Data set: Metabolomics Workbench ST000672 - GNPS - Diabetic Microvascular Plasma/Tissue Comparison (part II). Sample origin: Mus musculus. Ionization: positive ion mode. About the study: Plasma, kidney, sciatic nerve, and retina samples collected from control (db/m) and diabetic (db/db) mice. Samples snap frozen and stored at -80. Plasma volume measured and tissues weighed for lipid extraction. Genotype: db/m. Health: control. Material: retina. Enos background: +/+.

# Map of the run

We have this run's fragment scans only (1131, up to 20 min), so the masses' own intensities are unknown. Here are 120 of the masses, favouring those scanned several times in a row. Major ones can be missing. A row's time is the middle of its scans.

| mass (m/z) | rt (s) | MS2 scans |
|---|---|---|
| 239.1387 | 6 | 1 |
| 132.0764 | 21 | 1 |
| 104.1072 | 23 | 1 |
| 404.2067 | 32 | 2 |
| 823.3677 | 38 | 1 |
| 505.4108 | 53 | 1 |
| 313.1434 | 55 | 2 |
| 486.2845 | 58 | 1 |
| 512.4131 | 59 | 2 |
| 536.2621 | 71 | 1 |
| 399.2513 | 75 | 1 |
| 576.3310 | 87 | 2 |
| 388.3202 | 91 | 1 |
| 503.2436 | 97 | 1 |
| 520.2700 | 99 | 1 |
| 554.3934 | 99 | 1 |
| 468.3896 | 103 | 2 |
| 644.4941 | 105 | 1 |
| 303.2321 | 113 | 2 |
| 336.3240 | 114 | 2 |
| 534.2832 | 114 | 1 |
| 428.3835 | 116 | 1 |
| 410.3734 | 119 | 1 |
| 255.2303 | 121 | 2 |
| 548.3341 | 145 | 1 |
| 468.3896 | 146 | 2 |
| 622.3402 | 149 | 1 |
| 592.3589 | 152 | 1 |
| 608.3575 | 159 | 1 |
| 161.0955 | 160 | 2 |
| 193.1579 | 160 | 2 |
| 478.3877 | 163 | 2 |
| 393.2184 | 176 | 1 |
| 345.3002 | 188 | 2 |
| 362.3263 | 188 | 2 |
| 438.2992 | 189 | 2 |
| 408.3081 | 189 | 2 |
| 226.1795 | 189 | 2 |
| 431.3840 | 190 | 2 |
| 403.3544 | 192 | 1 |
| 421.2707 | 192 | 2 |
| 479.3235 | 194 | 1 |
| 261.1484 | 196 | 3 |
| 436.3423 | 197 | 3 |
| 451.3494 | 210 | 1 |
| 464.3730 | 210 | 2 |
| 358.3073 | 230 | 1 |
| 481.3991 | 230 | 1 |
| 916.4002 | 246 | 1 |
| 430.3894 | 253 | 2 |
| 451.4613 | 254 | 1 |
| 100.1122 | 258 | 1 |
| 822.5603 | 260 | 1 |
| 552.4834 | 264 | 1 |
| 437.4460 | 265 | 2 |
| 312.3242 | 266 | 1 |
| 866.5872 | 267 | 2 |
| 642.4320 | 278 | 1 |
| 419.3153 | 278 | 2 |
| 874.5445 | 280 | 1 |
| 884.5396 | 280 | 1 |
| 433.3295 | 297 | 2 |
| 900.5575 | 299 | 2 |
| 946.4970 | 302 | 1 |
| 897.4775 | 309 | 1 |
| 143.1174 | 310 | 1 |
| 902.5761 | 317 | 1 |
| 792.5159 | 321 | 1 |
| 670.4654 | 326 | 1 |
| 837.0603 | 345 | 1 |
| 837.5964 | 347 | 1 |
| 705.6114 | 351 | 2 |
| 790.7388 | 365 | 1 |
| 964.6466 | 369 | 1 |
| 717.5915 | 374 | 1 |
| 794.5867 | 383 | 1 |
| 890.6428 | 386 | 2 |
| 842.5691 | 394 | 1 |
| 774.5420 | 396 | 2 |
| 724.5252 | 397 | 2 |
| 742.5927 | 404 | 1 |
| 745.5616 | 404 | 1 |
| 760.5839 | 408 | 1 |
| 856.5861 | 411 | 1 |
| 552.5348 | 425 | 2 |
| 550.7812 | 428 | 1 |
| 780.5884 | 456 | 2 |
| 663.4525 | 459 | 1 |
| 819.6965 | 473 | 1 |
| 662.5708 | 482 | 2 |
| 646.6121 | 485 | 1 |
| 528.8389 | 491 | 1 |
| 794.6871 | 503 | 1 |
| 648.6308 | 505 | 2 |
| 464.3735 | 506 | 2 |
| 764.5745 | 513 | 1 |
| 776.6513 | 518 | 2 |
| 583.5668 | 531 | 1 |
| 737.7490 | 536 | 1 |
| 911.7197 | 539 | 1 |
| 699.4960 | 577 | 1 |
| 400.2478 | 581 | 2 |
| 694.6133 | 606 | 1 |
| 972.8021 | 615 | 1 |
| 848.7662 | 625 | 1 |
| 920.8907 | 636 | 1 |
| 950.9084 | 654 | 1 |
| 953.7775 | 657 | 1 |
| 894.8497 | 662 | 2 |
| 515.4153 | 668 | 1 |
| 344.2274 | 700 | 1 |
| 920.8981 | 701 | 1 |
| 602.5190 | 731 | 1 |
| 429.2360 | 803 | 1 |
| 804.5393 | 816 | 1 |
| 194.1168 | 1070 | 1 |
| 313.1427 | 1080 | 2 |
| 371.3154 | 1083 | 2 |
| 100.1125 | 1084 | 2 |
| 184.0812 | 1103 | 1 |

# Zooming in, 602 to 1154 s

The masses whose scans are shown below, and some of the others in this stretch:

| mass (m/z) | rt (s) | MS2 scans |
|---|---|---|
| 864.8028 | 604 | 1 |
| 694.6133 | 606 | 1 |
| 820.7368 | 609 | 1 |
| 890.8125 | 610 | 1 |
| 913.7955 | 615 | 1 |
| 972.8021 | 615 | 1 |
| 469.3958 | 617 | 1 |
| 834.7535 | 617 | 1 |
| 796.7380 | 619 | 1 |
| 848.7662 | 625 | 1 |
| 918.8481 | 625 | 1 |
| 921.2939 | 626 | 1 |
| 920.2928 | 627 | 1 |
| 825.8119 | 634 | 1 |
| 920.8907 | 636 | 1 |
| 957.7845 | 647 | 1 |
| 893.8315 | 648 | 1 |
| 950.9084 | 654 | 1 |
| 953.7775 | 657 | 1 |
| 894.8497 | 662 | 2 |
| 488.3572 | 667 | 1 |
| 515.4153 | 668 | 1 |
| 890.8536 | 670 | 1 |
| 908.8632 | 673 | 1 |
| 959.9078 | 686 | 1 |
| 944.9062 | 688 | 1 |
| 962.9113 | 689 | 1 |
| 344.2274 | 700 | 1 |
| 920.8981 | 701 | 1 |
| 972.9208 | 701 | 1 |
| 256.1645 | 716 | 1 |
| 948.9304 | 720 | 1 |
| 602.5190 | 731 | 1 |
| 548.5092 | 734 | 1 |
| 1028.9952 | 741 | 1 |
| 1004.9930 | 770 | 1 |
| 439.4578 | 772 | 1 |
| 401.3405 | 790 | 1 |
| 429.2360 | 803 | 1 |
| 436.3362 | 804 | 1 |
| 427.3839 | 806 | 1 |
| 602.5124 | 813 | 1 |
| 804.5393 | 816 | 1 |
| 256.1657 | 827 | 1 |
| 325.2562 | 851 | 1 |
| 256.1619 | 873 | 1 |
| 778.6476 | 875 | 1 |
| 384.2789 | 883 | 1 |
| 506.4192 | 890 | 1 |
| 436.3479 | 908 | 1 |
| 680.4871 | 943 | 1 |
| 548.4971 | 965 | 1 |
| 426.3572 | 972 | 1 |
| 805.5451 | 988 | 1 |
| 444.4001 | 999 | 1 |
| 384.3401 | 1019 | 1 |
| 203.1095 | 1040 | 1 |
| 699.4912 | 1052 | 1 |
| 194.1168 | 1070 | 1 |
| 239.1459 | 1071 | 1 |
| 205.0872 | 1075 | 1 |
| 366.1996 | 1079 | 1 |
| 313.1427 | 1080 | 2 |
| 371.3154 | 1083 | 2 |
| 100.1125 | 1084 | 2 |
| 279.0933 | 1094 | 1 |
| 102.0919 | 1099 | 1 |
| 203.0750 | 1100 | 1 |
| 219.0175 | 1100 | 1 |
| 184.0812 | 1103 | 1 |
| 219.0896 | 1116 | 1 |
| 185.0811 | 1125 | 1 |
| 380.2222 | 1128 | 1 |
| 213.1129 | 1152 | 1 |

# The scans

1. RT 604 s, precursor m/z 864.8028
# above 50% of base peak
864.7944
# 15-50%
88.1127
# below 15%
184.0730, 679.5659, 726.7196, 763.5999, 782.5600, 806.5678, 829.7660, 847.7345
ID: Precursor loses H2O + NH3 to 829.7660. By mass alone: 88.1127 C5H14N+. No formula scored well. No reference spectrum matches.

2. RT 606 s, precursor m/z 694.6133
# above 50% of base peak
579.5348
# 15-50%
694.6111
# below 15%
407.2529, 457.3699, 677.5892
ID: Candidate ion formulas, none certain: C46H80NO3+ 0.79. If right, neutral C46H76O3, [M+NH4]+. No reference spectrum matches.

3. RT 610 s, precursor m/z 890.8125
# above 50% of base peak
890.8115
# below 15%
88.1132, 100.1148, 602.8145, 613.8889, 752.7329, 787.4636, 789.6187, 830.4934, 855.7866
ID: Ion formula probably C56H108NO6+. A better scan would help confirm this.

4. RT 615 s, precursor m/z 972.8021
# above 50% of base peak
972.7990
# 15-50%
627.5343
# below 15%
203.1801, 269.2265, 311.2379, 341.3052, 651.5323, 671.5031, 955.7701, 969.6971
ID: Lipid: TG 60:10 (C63H102O6, [M+NH4]+).
Assigned peaks:
  972.7990: C63H106NO6+ precursor
  955.7701: C63H103O6+ (loss of NH3)
  671.5031: C45H67O4+
  651.5323: C43H71O4+
  627.5343: C41H71O4+
  341.3052: C21H41O3+
  311.2379: C22H31O+
  269.2265: C20H29+
  203.1801: C15H23+

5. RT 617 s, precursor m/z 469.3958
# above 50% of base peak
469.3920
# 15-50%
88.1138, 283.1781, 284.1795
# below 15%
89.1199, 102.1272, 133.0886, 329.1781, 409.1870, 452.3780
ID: By mass alone: 102.1272 C6H16N+. No formula scored well. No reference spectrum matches.

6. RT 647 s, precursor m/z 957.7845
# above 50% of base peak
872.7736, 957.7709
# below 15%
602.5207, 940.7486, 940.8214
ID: Ion formula probably C61H106NaO6+. Another ion of the same compound would help confirm this.

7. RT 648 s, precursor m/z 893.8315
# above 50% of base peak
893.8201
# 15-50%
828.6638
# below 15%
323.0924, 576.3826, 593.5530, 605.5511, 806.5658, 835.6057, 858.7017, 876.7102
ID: Ion formula probably C56H110NO6+. The selected precursor is its M+1 isotope peak.

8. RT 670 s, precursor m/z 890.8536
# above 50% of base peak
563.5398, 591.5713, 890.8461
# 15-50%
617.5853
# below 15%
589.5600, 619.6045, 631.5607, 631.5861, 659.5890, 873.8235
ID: Level 3: C57H108O5 | [M+NH4]+ | TG O-54:2 or isomer.
Assigned peaks:
  890.8461: C57H112NO5+ precursor
  873.8235: C57H109O5+ (loss of NH3)
  617.5853: C41H77O3+
  591.5713: C39H75O3+
  563.5398: C37H71O3+

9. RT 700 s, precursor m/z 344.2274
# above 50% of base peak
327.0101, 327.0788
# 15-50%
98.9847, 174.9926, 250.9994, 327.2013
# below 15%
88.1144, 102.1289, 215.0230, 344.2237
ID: Ion formula probably C14H34NO8+. The call may need more than this one scan. Some main peaks are unassigned, so the spectrum may be mixed.

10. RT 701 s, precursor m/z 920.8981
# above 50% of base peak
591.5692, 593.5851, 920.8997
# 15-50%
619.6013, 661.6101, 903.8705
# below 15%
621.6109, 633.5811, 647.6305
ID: C59H118NO5+; most likely C59H114O5 as [M+NH4]+. No structure assigned. Likely class: Glycerolipids.
Assigned peaks:
  920.8997: C59H118NO5+ precursor
  903.8705: C59H115O5+ (loss of NH3)
  619.6013: C41H79O3+
  593.5851: C39H77O3+
  591.5692: C39H75O3+

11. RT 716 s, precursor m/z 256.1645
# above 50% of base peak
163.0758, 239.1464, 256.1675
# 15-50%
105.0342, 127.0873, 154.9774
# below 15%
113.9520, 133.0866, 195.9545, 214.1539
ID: Precursor loses C2H2O to 214.1539. By mass alone: 133.0866 C6H13O3+, 127.0873 C6H11N2O+. No formula scored well. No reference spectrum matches.

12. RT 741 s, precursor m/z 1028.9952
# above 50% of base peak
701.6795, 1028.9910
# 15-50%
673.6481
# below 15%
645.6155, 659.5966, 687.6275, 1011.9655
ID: Ion formula probably C67H130NO5+. Another ion of the same compound would help confirm this.
Assigned peaks:
  1028.9910: C67H130NO5+ precursor
  1011.9655: C67H127O5+ (loss of NH3)
  701.6795: C47H89O3+
  673.6481: C45H85O3+
  659.5966: C43H79O4+
  645.6155: C43H81O3+

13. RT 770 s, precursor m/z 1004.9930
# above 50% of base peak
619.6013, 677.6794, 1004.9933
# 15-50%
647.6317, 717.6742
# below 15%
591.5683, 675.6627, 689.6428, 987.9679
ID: Formula C65H126O5 ([M+NH4]+), rings plus double bonds: 3. No structure assigned.
Assigned peaks:
  1004.9933: C65H130NO5+ precursor
  987.9679: C65H127O5+ (loss of NH3)
  677.6794: C45H89O3+
  675.6627: C45H87O3+
  647.6317: C43H83O3+
  619.6013: C41H79O3+

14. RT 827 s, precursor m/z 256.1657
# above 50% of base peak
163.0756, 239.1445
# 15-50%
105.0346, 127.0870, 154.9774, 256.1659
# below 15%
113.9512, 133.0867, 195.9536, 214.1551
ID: Precursor loses C2H2O to 214.1551. By mass alone: 133.0867 C6H13O3+, 127.0870 C6H11N2O+. No formula scored well. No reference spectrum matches.

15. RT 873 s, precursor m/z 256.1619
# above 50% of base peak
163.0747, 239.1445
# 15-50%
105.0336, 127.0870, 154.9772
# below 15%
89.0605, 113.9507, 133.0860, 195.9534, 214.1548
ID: By mass alone: 133.0860 C6H13O3+. No formula scored well. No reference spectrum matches.

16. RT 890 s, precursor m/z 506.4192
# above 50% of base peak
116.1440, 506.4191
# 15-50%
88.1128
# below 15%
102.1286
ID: Candidate ion formulas, none certain: C31H56NO4+ 0.79. If right, neutral C31H55NO4, [M+H]+. Assuming C31H56NO4+: fragment formulas: 116.1440 C7H18N+, 102.1286 C6H16N+, 88.1128 C5H14N+. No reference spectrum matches.

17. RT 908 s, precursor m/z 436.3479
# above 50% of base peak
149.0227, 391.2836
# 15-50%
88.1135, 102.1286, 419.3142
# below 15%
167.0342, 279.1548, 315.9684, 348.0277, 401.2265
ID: By mass alone: 102.1286 C6H16N+. No formula scored well. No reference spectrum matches.

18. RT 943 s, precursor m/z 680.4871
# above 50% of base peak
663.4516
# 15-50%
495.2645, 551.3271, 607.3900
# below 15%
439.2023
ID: Candidate ion formulas, none certain: C42H66NO6+ 0.27. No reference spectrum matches.

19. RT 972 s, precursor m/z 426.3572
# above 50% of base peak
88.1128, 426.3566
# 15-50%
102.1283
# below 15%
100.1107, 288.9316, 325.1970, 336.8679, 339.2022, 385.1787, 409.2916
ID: By mass alone: 102.1283 C6H16N+, 88.1128 C5H14N+. Candidate ion formulas, none certain: C25H48NO4+ 0.20. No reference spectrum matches.

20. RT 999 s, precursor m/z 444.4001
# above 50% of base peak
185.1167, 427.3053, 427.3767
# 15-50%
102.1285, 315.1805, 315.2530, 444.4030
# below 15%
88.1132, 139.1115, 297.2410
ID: By mass alone: 102.1285 C6H16N+. No formula scored well. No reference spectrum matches.

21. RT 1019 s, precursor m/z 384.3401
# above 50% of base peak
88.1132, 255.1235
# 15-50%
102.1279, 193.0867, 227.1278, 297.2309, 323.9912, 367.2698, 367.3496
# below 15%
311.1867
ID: By mass alone: 102.1279 C6H16N+. No formula scored well. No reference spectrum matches.

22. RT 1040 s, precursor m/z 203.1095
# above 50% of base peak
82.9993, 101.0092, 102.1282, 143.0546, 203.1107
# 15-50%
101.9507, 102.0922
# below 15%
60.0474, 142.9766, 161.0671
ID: No formula scored well. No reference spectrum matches.

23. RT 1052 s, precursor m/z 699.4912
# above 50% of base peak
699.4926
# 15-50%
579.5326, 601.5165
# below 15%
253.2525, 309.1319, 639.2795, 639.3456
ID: C37H73NaO8P+; most likely C37H73O8P as [M+Na]+. No structure assigned.
Assigned peaks:
  699.4926: C37H73NaO8P+ precursor
  601.5165: C37H70NaO4+ (loss of H3PO4)
  579.5326: C35H72NaO4+

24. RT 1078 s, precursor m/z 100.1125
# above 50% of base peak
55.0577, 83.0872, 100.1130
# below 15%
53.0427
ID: Composition C6H14N+; not identified further.

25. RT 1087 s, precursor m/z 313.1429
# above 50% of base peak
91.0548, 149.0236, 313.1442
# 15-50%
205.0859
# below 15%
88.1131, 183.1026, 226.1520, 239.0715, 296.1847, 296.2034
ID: [M+H]+ of C19H20O4; probably Benzyl butyl phthalate, CCCCOC(=O)c1ccccc1C(=O)OCc1ccccc1 or a near isomer. Likely class: Benzene and substituted derivatives.
Assigned peaks:
  313.1442: C19H21O4+ precursor
  239.0715: C15H11O3+ (loss of C4H10O)
  205.0859: C12H13O3+
  149.0236: C8H5O3+
  91.0548: C7H7+
Candidates for C19H20O4 [M+H]+, with the chance of each:
  Benzyl butyl phthalate, CCCCOC(=O)c1ccccc1C(=O)OCc1ccccc1: 0.44
  none of these: 0.56

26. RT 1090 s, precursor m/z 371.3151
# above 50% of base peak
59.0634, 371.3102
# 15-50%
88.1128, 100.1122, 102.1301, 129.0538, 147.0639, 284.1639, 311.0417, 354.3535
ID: By mass alone: 100.1122 C6H14N+, 88.1128 C5H14N+. No formula scored well. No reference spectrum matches.

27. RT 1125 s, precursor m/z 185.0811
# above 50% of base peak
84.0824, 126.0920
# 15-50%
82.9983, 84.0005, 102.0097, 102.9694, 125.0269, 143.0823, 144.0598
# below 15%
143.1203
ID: No formula scored well. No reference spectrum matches.

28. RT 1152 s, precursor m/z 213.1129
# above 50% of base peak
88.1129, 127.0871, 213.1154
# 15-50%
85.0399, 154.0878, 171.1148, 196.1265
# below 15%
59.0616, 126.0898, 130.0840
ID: No formula scored well. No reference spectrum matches.

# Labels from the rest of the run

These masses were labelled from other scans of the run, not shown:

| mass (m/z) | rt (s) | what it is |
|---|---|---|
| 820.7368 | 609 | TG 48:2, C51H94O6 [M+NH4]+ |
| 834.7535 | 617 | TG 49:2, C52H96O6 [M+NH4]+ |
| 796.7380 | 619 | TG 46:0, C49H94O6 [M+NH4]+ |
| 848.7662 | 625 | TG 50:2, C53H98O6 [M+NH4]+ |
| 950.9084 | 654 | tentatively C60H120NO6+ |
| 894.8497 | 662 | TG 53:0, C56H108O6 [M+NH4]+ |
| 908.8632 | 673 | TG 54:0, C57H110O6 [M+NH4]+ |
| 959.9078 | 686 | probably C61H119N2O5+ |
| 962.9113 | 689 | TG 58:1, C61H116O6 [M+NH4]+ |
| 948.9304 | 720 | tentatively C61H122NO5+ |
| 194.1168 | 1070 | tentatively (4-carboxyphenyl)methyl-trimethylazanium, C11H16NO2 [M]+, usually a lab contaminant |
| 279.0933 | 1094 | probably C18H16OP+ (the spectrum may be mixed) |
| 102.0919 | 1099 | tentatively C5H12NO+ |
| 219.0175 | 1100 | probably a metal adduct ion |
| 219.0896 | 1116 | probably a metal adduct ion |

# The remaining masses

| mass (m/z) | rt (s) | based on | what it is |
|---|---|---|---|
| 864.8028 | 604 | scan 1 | unlabelled |
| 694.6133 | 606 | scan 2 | unlabelled |
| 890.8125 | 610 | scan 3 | tentatively C56H108NO6+ |
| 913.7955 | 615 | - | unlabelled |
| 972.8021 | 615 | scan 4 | TG 60:10, C63H102O6 [M+NH4]+ |
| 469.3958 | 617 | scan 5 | unlabelled |
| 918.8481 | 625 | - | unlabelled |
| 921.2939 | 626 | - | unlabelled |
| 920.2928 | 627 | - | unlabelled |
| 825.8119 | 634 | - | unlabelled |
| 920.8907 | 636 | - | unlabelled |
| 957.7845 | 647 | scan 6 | tentatively C61H106NaO6+ |
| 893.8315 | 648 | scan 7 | perhaps an isotope peak of C56H110NO6+ |
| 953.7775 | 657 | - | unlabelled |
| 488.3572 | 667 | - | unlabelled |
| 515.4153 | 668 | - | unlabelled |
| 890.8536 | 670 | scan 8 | tentatively TG O-54:2 or an isomer, C57H108O5 [M+NH4]+ |
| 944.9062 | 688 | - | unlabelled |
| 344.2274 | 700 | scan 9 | tentatively C14H34NO8+ (the spectrum may be mixed) |
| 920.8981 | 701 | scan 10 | probably C59H114O5 [M+NH4]+ |
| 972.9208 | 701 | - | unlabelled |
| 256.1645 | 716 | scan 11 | unlabelled |
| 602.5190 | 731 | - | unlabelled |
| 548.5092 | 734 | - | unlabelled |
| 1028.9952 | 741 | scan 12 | tentatively C67H130NO5+ |
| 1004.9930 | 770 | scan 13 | probably C65H126O5 [M+NH4]+ |
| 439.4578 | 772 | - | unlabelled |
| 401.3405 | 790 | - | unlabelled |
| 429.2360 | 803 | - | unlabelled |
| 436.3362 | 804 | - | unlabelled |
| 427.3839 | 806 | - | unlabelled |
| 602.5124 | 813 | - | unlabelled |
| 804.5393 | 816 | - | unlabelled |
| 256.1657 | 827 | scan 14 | unlabelled |
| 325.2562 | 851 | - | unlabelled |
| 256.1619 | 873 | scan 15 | unlabelled |
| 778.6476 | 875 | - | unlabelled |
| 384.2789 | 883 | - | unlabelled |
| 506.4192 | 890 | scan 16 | unlabelled |
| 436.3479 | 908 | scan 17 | unlabelled |
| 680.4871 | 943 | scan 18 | unlabelled |
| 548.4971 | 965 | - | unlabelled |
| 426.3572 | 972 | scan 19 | unlabelled |
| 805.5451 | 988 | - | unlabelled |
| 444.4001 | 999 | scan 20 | unlabelled |
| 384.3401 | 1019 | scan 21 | unlabelled |
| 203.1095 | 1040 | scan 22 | unlabelled |
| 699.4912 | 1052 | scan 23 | probably C37H73O8P [M+Na]+ |
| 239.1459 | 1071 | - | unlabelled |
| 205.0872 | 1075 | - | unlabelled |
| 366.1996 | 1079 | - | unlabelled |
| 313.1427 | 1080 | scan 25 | likely Benzyl butyl phthalate or an isomer, C19H20O4 [M+H]+, usually a lab contaminant |
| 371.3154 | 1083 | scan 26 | unlabelled |
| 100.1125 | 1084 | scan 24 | probably C6H14N+ |
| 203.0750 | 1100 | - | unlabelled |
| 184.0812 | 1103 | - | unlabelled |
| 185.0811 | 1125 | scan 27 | unlabelled |
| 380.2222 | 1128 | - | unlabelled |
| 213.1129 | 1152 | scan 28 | unlabelled |